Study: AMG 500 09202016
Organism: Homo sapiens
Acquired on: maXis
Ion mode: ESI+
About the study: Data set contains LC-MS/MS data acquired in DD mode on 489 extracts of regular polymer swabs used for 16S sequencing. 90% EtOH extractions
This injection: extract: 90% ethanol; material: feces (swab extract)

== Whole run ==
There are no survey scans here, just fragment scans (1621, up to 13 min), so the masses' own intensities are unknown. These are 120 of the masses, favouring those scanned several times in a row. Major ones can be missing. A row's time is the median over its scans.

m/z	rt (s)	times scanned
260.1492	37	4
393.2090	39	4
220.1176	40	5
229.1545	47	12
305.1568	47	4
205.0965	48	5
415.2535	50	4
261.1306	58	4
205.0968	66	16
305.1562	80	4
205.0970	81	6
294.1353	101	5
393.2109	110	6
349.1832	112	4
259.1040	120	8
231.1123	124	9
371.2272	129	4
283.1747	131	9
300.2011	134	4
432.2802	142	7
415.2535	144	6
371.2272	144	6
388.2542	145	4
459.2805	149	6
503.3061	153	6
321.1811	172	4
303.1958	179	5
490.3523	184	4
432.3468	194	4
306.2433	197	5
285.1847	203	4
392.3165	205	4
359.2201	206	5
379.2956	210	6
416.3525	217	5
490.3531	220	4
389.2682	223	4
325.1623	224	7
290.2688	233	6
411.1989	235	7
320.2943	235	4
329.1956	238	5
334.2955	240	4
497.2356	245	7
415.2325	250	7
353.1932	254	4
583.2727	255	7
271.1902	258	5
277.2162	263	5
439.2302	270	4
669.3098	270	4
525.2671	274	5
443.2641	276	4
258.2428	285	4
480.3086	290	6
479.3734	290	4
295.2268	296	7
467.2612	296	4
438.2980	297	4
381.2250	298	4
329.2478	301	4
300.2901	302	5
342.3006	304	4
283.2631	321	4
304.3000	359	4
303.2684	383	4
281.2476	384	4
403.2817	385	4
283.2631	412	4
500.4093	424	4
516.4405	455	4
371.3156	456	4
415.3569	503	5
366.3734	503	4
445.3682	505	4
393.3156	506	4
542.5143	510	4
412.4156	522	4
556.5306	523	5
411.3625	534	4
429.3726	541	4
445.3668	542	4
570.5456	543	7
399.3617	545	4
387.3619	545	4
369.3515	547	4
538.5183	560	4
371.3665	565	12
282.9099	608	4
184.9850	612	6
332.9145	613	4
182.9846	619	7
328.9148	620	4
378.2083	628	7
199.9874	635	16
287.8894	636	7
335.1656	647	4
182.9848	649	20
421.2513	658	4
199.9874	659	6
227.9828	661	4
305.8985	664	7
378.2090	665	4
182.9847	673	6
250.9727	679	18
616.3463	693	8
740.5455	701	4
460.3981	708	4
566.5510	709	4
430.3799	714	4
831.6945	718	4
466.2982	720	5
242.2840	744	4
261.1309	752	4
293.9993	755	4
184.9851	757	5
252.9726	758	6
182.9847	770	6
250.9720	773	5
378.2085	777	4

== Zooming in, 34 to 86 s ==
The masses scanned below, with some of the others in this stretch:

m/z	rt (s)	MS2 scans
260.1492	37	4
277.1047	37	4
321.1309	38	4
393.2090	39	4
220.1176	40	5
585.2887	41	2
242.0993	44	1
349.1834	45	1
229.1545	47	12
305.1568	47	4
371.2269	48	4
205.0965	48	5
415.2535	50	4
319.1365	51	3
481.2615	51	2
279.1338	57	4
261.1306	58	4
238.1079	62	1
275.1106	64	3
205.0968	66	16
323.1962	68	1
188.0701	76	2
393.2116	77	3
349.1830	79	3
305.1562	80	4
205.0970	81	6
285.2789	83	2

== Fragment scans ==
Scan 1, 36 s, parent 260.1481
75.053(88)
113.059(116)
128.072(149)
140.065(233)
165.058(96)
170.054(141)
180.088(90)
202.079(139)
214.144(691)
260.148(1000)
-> Ion formula C12H22NO5+; adduct and structure open. A better scan would help confirm this.

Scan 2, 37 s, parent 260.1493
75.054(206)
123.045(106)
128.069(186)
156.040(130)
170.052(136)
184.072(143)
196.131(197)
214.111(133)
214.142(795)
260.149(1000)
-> Ion formula C12H22NO5+; adduct and structure open.
Peak formulas, by exact mass:
- 156.040 C7H8O4+•
- 196.131 C11H18NO2+ loss of CH2O2 + H2O
- 214.142 C11H20NO3+ loss of CH2O2
- 260.149 C12H22NO5+ precursor

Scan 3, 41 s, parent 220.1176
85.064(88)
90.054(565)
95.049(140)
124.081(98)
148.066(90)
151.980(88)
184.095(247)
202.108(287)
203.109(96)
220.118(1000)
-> [M+H]+ of C9H17NO5; best candidate, uncertain: pantothenic acid, CC(C)(CO)C(O)C(=O)NCCC(=O)O.

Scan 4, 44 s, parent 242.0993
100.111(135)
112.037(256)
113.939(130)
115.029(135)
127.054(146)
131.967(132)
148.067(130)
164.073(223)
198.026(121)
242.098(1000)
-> Appears at about the same time as scan 3, and the two masses fit one molecule, C9H17NO5, as [M+H]+ there and [M+Na]+ here. The ion is then C9H17NNaO5+.

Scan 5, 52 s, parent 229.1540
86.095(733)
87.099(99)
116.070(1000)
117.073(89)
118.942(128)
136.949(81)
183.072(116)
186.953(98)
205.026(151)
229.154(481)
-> Ion C11H21N2O3+, likely [M+H]+ of C11H20N2O3; structure open. Class: Carboxylic acids and derivatives.
Peak formulas, by exact mass:
- 86.095 C5H12N+
- 116.070 C5H10NO2+
- 229.154 C11H21N2O3+ precursor
Chance of each structure for C11H20N2O3 [M+H]+:
- H-Ile-Pro-OH, CCC(C)C(N)C(=O)N1CCCC1C(=O)O, p=0.14
- Leucylproline, CC(C)CC(N)C(=O)N1CCCC1C(=O)O, p=0.09
- none of these, p=0.77

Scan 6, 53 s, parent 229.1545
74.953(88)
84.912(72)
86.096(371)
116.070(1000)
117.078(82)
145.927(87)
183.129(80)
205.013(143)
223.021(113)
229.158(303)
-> Ion C11H21N2O3+, likely [M+H]+ of C11H20N2O3; structure open.
Peak formulas, by exact mass:
- 86.096 C5H12N+
- 116.070 C5H10NO2+
Chance of each structure for C11H20N2O3 [M+H]+:
- H-Ile-Pro-OH, CCC(C)C(N)C(=O)N1CCCC1C(=O)O, p=0.12
- none of these, p=0.88

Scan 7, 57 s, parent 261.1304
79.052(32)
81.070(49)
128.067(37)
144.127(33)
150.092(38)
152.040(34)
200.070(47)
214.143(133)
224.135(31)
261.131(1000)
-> Tentative composition C10H22NaO6+. Another ion of the same compound would help confirm this.

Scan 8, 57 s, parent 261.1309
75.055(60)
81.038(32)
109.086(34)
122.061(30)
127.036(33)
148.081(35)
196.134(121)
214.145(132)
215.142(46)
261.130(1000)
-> Small ions: 75.055 C2H7N2O+. No confident formula. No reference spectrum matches.

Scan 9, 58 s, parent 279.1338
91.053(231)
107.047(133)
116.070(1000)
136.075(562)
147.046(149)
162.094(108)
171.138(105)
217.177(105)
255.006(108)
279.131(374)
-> [M+H]+ of C14H18N2O4; a weak lead is tyrosyl-proline, NC(Cc1ccc(O)cc1)C(=O)N1CCCC1C(=O)O or something close to it. Class: Carboxylic acids and derivatives.
Peak formulas, by exact mass:
- 91.053 C7H7+
- 116.070 C5H10NO2+
- 136.075 C8H10NO+
- 279.131 C14H19N2O4+ precursor
Chance of each structure for C14H18N2O4 [M+H]+:
- tyrosyl-proline, NC(Cc1ccc(O)cc1)C(=O)N1CCCC1C(=O)O, p=0.43
- none of these, p=0.57

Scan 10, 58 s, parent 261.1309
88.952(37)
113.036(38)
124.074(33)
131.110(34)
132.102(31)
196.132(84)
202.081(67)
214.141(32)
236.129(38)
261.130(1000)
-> Tentative composition C10H22NaO6+. Another ion of the same compound would help confirm this.

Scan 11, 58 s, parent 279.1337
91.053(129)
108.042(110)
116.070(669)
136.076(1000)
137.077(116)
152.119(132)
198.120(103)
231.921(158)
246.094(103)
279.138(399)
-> Tentative composition C14H19N2O4+.

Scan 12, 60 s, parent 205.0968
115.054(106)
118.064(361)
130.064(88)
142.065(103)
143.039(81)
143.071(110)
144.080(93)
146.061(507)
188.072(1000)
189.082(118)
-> Ion formula C11H13N2O2+; adduct and structure open. A better scan would help confirm this.

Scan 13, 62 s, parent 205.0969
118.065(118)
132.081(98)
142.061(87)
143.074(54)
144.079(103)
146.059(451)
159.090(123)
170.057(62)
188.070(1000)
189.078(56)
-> Tryptophan, C11H12N2O2, [M+H]+, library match (level 2). SMILES O=C(O)C(N)Cc1c[nH]c2ccccc12 Ambiguous: O=C(O)CNCc1c[nH]c2ccccc12 fits too.
Peak formulas, by exact mass:
- 144.079 C10H10N+ loss of CH3NO2
- 146.059 C9H8NO+ loss of C2H5NO
- 159.090 C10H11N2+ loss of CH2O2
- 188.070 C11H10NO2+ loss of NH3

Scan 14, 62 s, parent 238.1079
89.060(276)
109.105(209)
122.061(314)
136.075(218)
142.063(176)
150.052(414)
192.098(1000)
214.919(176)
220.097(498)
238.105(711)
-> Tentative composition C12H16NO4+. A better scan would help confirm this. Much of the strong signal is not assigned to this ion.

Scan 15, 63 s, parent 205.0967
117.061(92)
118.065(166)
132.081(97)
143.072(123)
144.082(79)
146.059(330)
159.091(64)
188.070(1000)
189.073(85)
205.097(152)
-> Likely Tryptophan, NC(Cc1c[nH]c2ccccc12)C(=O)O (C11H12N2O2, [M+H]+).
Peak formulas, by exact mass:
- 118.065 C8H8N+ (piece *c1c[nH]c2ccccc12)
- 143.072 C10H9N+•
- 146.059 C9H8NO+ loss of C2H5NO
- 159.091 C10H11N2+ tryptophan immonium
- 188.070 C11H10NO2+ loss of NH3
- 205.097 C11H13N2O2+ precursor
Chance of each structure for C11H12N2O2 [M+H]+:
- Tryptophan, NC(Cc1c[nH]c2ccccc12)C(=O)O, p=0.81
- none of these, p=0.19

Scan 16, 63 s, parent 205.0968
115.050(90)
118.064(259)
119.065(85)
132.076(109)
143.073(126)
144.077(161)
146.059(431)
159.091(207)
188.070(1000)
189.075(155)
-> C11H12N2O2, [M+H]+: Tryptophan or an isomer (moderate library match). NC(Cc1c[nH]c2ccccc12)C(=O)O Alternative with the same formula: O=C(O)CNCc1c[nH]c2ccccc12.
Peak formulas, by exact mass:
- 115.050 C4H7N2O2+ loss of C7H6
- 118.064 C8H8N+ loss of C3H5NO2
- 146.059 C9H8NO+ loss of C2H5NO
- 159.091 C10H11N2+ loss of CH2O2
- 188.070 C11H10NO2+ loss of NH3

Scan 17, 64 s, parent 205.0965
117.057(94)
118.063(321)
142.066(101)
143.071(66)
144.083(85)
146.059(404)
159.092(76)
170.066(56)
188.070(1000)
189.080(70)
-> Likely Tryptophan, NC(Cc1c[nH]c2ccccc12)C(=O)O (C11H12N2O2, [M+H]+). Class: Indoles and derivatives. A better scan would help confirm this.
Peak formulas, by exact mass:
- 146.059 C9H8NO+ loss of C2H5NO
- 188.070 C11H10NO2+ loss of NH3
Chance of each structure for C11H12N2O2 [M+H]+:
- Tryptophan, NC(Cc1c[nH]c2ccccc12)C(=O)O, p=0.87
- none of these, p=0.13

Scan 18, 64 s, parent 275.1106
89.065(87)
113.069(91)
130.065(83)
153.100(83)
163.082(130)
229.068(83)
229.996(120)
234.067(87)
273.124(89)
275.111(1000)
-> Mass differences fit C2H6O to 229.068. No confident formula. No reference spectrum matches.

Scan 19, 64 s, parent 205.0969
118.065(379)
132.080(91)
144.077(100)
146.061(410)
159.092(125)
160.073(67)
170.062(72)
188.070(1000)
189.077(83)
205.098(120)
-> Likely Tryptophan, NC(Cc1c[nH]c2ccccc12)C(=O)O (C11H12N2O2, [M+H]+). A better scan would help confirm this.
Peak formulas, by exact mass:
- 118.065 C8H8N+ (piece *c1c[nH]c2ccccc12)
- 132.080 C9H10N+ (piece *Cc1c[nH]c2ccccc12)
- 188.070 C11H10NO2+ loss of NH3
- 205.098 C11H13N2O2+ precursor
Chance of each structure for C11H12N2O2 [M+H]+:
- Tryptophan, NC(Cc1c[nH]c2ccccc12)C(=O)O, p=0.87
- none of these, p=0.13

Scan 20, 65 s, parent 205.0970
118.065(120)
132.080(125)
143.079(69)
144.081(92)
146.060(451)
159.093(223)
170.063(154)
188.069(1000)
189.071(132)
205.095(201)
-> Likely Tryptophan, NC(Cc1c[nH]c2ccccc12)C(=O)O (C11H12N2O2, [M+H]+). A better scan would help confirm this.
Peak formulas, by exact mass:
- 118.065 C8H8N+ (piece *c1c[nH]c2ccccc12)
- 132.080 C9H10N+ (piece *Cc1c[nH]c2ccccc12)
- 188.069 C11H10NO2+ loss of NH3
- 205.095 C11H13N2O2+ precursor
Chance of each structure for C11H12N2O2 [M+H]+:
- Tryptophan, NC(Cc1c[nH]c2ccccc12)C(=O)O, p=0.87
- none of these, p=0.13

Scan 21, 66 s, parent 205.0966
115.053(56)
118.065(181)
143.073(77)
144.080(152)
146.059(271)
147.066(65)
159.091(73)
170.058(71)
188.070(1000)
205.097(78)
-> Level 2: Tryptophan | C11H12N2O2 | [M+H]+ | NC(Cc1c[nH]c2ccccc12)C(=O)O Could also be O=C(O)CNCc1c[nH]c2ccccc12.
Peak formulas, by exact mass:
- 115.053 C9H7+ loss of C2H6N2O2
- 118.065 C8H8N+ loss of C3H5NO2
- 144.080 C10H10N+ loss of CH3NO2
- 146.059 C9H8NO+ loss of C2H5NO
- 159.091 C10H11N2+ loss of CH2O2
- 170.058 C11H8NO+ loss of H2O + NH3
- 188.070 C11H10NO2+ loss of NH3
- 205.097 C11H13N2O2+ precursor

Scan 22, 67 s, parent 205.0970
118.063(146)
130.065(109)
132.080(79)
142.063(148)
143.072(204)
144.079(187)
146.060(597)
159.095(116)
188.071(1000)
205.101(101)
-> C11H12N2O2, seen as [M+H]+. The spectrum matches Tryptophan, NC(Cc1c[nH]c2ccccc12)C(=O)O (MSI level 2).
Peak formulas, by exact mass:
- 130.065 C9H8N+ indolylmethyl (quinolinium)
- 132.080 C9H10N+ (piece *Cc1c[nH]c2ccccc12)
- 143.072 C10H9N+•
- 146.060 C9H8NO+ loss of C2H5NO

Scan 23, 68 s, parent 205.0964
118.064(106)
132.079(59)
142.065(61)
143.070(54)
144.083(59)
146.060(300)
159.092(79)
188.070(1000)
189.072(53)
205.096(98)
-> [M+H]+ of Tryptophan (C11H12N2O2); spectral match. NC(Cc1c[nH]c2ccccc12)C(=O)O Alternative with the same formula: O=C(O)CNCc1c[nH]c2ccccc12.
Peak formulas, by exact mass:
- 118.064 C8H8N+ loss of C3H5NO2
- 142.065 C10H8N+ loss of CH5NO2
- 146.060 C9H8NO+ loss of C2H5NO
- 188.070 C11H10NO2+ loss of NH3
- 205.096 C11H13N2O2+ precursor

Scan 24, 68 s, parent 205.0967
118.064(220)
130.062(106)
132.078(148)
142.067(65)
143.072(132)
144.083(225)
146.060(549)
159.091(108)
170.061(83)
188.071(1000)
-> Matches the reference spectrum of Tryptophan. Formula C11H12N2O2, ion [M+H]+, structure NC(Cc1c[nH]c2ccccc12)C(=O)O. The isomer O=C(O)CNCc1c[nH]c2ccccc12 fits about as well.
Peak formulas, by exact mass:
- 118.064 C8H8N+ loss of C3H5NO2
- 143.072 C10H9N+•
- 146.060 C9H8NO+ loss of C2H5NO
- 159.091 C10H11N2+ loss of CH2O2

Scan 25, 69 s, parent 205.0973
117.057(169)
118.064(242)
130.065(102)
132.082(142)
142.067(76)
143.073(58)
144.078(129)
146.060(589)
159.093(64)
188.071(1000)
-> Ion formula C11H13N2O2+; adduct and structure open. A better scan would help confirm this.

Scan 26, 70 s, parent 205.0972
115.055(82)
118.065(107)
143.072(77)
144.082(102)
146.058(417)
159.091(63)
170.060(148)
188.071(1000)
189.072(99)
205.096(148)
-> Ion formula C11H13N2O2+; adduct and structure open. A better scan would help confirm this.

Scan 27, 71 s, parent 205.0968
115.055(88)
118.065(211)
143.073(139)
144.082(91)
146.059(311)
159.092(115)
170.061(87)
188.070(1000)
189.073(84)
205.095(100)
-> C11H12N2O2, seen as [M+H]+. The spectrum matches Tryptophan, NC(Cc1c[nH]c2ccccc12)C(=O)O (MSI level 2). Could also be O=C(O)CNCc1c[nH]c2ccccc12.
Peak formulas, by exact mass:
- 118.065 C8H8N+ loss of C3H5NO2
- 143.073 C10H9N+•
- 146.059 C9H8NO+ loss of C2H5NO
- 159.092 C10H11N2+ loss of CH2O2
- 188.070 C11H10NO2+ loss of NH3
- 205.095 C11H13N2O2+ precursor

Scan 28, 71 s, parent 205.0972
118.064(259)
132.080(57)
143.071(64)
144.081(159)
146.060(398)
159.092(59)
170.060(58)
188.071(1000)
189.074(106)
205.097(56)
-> C11H12N2O2, seen as [M+H]+. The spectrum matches Tryptophan, NC(Cc1c[nH]c2ccccc12)C(=O)O (MSI level 2). Ambiguous: O=C(O)CNCc1c[nH]c2ccccc12 fits too.
Peak formulas, by exact mass:
- 118.064 C8H8N+ loss of C3H5NO2
- 132.080 C9H10N+ loss of C2H3NO2
- 146.060 C9H8NO+ loss of C2H5NO
- 170.060 C11H8NO+ loss of H2O + NH3
- 205.097 C11H13N2O2+ precursor

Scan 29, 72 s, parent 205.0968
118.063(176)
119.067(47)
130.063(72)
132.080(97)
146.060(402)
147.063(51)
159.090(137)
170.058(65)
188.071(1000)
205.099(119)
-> C11H12N2O2, seen as [M+H]+. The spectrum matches Tryptophan, c12ccccc1c(CC(N)C(=O)O)c[nH]2 (MSI level 2). The spectrum does not separate it from O=C(O)CNCc1c[nH]c2ccccc12.
Peak formulas, by exact mass:
- 132.080 C9H10N+ loss of C2H3NO2
- 146.060 C9H8NO+ loss of C2H5NO

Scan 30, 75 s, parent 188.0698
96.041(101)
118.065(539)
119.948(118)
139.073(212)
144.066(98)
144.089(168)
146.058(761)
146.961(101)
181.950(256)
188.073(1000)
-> Mass differences fit C2H2O to 146.058. Small ions: 118.065 C8H8N+. No confident formula. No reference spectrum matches.

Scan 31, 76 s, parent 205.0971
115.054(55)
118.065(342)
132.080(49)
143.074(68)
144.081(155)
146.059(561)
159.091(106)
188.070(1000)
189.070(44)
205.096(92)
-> C11H12N2O2, seen as [M+H]+. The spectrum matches Tryptophan, NC(Cc1c[nH]c2ccccc12)C(=O)O (MSI level 2).
Peak formulas, by exact mass:
- 115.054 C9H7+ loss of C2H6N2O2
- 118.065 C8H8N+ (piece *c1c[nH]c2ccccc12)
- 132.080 C9H10N+ (piece *Cc1c[nH]c2ccccc12)
- 146.059 C9H8NO+ loss of C2H5NO
- 159.091 C10H11N2+ tryptophan immonium
- 205.096 C11H13N2O2+ precursor

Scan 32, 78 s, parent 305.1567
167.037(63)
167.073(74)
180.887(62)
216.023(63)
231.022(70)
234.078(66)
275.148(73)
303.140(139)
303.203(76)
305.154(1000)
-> Ion formula C12H26NaO7+; adduct and structure open. Another ion of the same compound would help confirm this.

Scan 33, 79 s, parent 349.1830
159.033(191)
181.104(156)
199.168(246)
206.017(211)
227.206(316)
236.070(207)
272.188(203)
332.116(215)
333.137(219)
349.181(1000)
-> Tentative composition C14H30NaO8+. Another ion of the same compound would help confirm this. Much of the strong signal is not assigned to this ion.

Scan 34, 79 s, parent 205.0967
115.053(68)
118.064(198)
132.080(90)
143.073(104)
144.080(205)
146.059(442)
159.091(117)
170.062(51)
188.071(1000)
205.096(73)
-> Tryptophan, C11H12N2O2, [M+H]+, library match (level 2). SMILES NC(Cc1c[nH]c2ccccc12)C(=O)O The spectrum does not separate it from O=C(O)CNCc1c[nH]c2ccccc12.
Peak formulas, by exact mass:
- 115.053 C9H7+ loss of C2H6N2O2
- 118.064 C8H8N+ loss of C3H5NO2
- 132.080 C9H10N+ loss of C2H3NO2
- 143.073 C10H9N+•
- 144.080 C10H10N+ loss of CH3NO2
- 146.059 C9H8NO+ loss of C2H5NO
- 159.091 C10H11N2+ loss of CH2O2
- 205.096 C11H13N2O2+ precursor

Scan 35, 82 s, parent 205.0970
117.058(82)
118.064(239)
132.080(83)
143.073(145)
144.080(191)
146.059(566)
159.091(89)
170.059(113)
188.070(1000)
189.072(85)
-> Neutral formula C11H12N2O2 ([M+H]+); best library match Tryptophan, SMILES NC(Cc1c[nH]c2ccccc12)C(=O)O. Ambiguous: O=C(O)CNCc1c[nH]c2ccccc12 fits too.
Peak formulas, by exact mass:
- 118.064 C8H8N+ loss of C3H5NO2
- 132.080 C9H10N+ loss of C2H3NO2
- 144.080 C10H10N+ loss of CH3NO2
- 146.059 C9H8NO+ loss of C2H5NO
- 159.091 C10H11N2+ loss of CH2O2
- 170.059 C11H8NO+ loss of H2O + NH3
- 188.070 C11H10NO2+ loss of NH3

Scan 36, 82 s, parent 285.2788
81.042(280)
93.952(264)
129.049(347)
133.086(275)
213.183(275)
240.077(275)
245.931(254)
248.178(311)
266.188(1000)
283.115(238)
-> Tentative composition C18H37O2+. Much of the strong signal is not assigned to this ion.

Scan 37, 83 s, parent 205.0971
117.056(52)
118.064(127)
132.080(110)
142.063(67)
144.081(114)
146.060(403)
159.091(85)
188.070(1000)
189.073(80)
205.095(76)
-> Putatively Tryptophan (C11H12N2O2, [M+H]+): NC(Cc1c[nH]c2ccccc12)C(=O)O Ambiguous: O=C(O)CNCc1c[nH]c2ccccc12 fits too.
Peak formulas, by exact mass:
- 118.064 C8H8N+ loss of C3H5NO2
- 132.080 C9H10N+ loss of C2H3NO2
- 142.063 C10H8N+ loss of CH5NO2
- 144.081 C10H10N+ loss of CH3NO2
- 146.060 C9H8NO+ loss of C2H5NO
- 159.091 C10H11N2+ loss of CH2O2
- 188.070 C11H10NO2+ loss of NH3
- 205.095 C11H13N2O2+ precursor

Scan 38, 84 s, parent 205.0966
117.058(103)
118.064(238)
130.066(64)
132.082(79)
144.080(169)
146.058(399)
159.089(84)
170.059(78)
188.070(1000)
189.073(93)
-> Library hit: Tryptophan; C11H12N2O2; [M+H]+; NC(Cc1c[nH]c2ccccc12)C(=O)O. Ambiguous: O=C(O)CNCc1c[nH]c2ccccc12 fits too.
Peak formulas, by exact mass:
- 118.064 C8H8N+ loss of C3H5NO2
- 144.080 C10H10N+ loss of CH3NO2
- 170.059 C11H8NO+ loss of H2O + NH3
- 188.070 C11H10NO2+ loss of NH3

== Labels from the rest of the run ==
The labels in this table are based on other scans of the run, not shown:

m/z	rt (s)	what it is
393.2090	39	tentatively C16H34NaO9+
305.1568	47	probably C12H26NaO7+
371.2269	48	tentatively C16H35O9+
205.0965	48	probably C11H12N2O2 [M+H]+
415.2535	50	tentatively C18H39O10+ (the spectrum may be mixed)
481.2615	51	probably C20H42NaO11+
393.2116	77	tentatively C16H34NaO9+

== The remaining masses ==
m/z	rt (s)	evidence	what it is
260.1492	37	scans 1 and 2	probably C12H22NO5+
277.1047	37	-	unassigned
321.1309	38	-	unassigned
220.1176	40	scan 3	tentatively pantothenic acid, C9H17NO5 [M+H]+
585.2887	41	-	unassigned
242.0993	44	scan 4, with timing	probably [M+Na]+ of the molecule that gives 220.1176 (tentatively pantothenic acid)
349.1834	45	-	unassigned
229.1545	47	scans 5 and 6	probably C11H20N2O3 [M+H]+
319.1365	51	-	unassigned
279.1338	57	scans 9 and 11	tentatively tyrosyl-proline or an isomer, C14H18N2O4 [M+H]+
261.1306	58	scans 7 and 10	tentatively C10H22NaO6+
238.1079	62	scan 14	tentatively C12H16NO4+ (the spectrum may be mixed)
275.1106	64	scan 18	unassigned
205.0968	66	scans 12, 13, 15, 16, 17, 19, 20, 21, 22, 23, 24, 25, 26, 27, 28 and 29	putatively Tryptophan or an isomer, C11H12N2O2 [M+H]+
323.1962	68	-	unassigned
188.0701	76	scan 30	unassigned
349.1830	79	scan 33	tentatively C14H30NaO8+ (the spectrum may be mixed)
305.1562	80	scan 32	probably C12H26NaO7+
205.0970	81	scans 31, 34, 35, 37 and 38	putatively Tryptophan, C11H12N2O2 [M+H]+
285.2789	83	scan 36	tentatively C18H37O2+ (the spectrum may be mixed)

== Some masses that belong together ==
- At 40 s, 2 masses probably come from one molecule, tentatively pantothenic acid (C9H17NO5): 220.1176 [M+H]+ and 242.0993 [M+Na]+.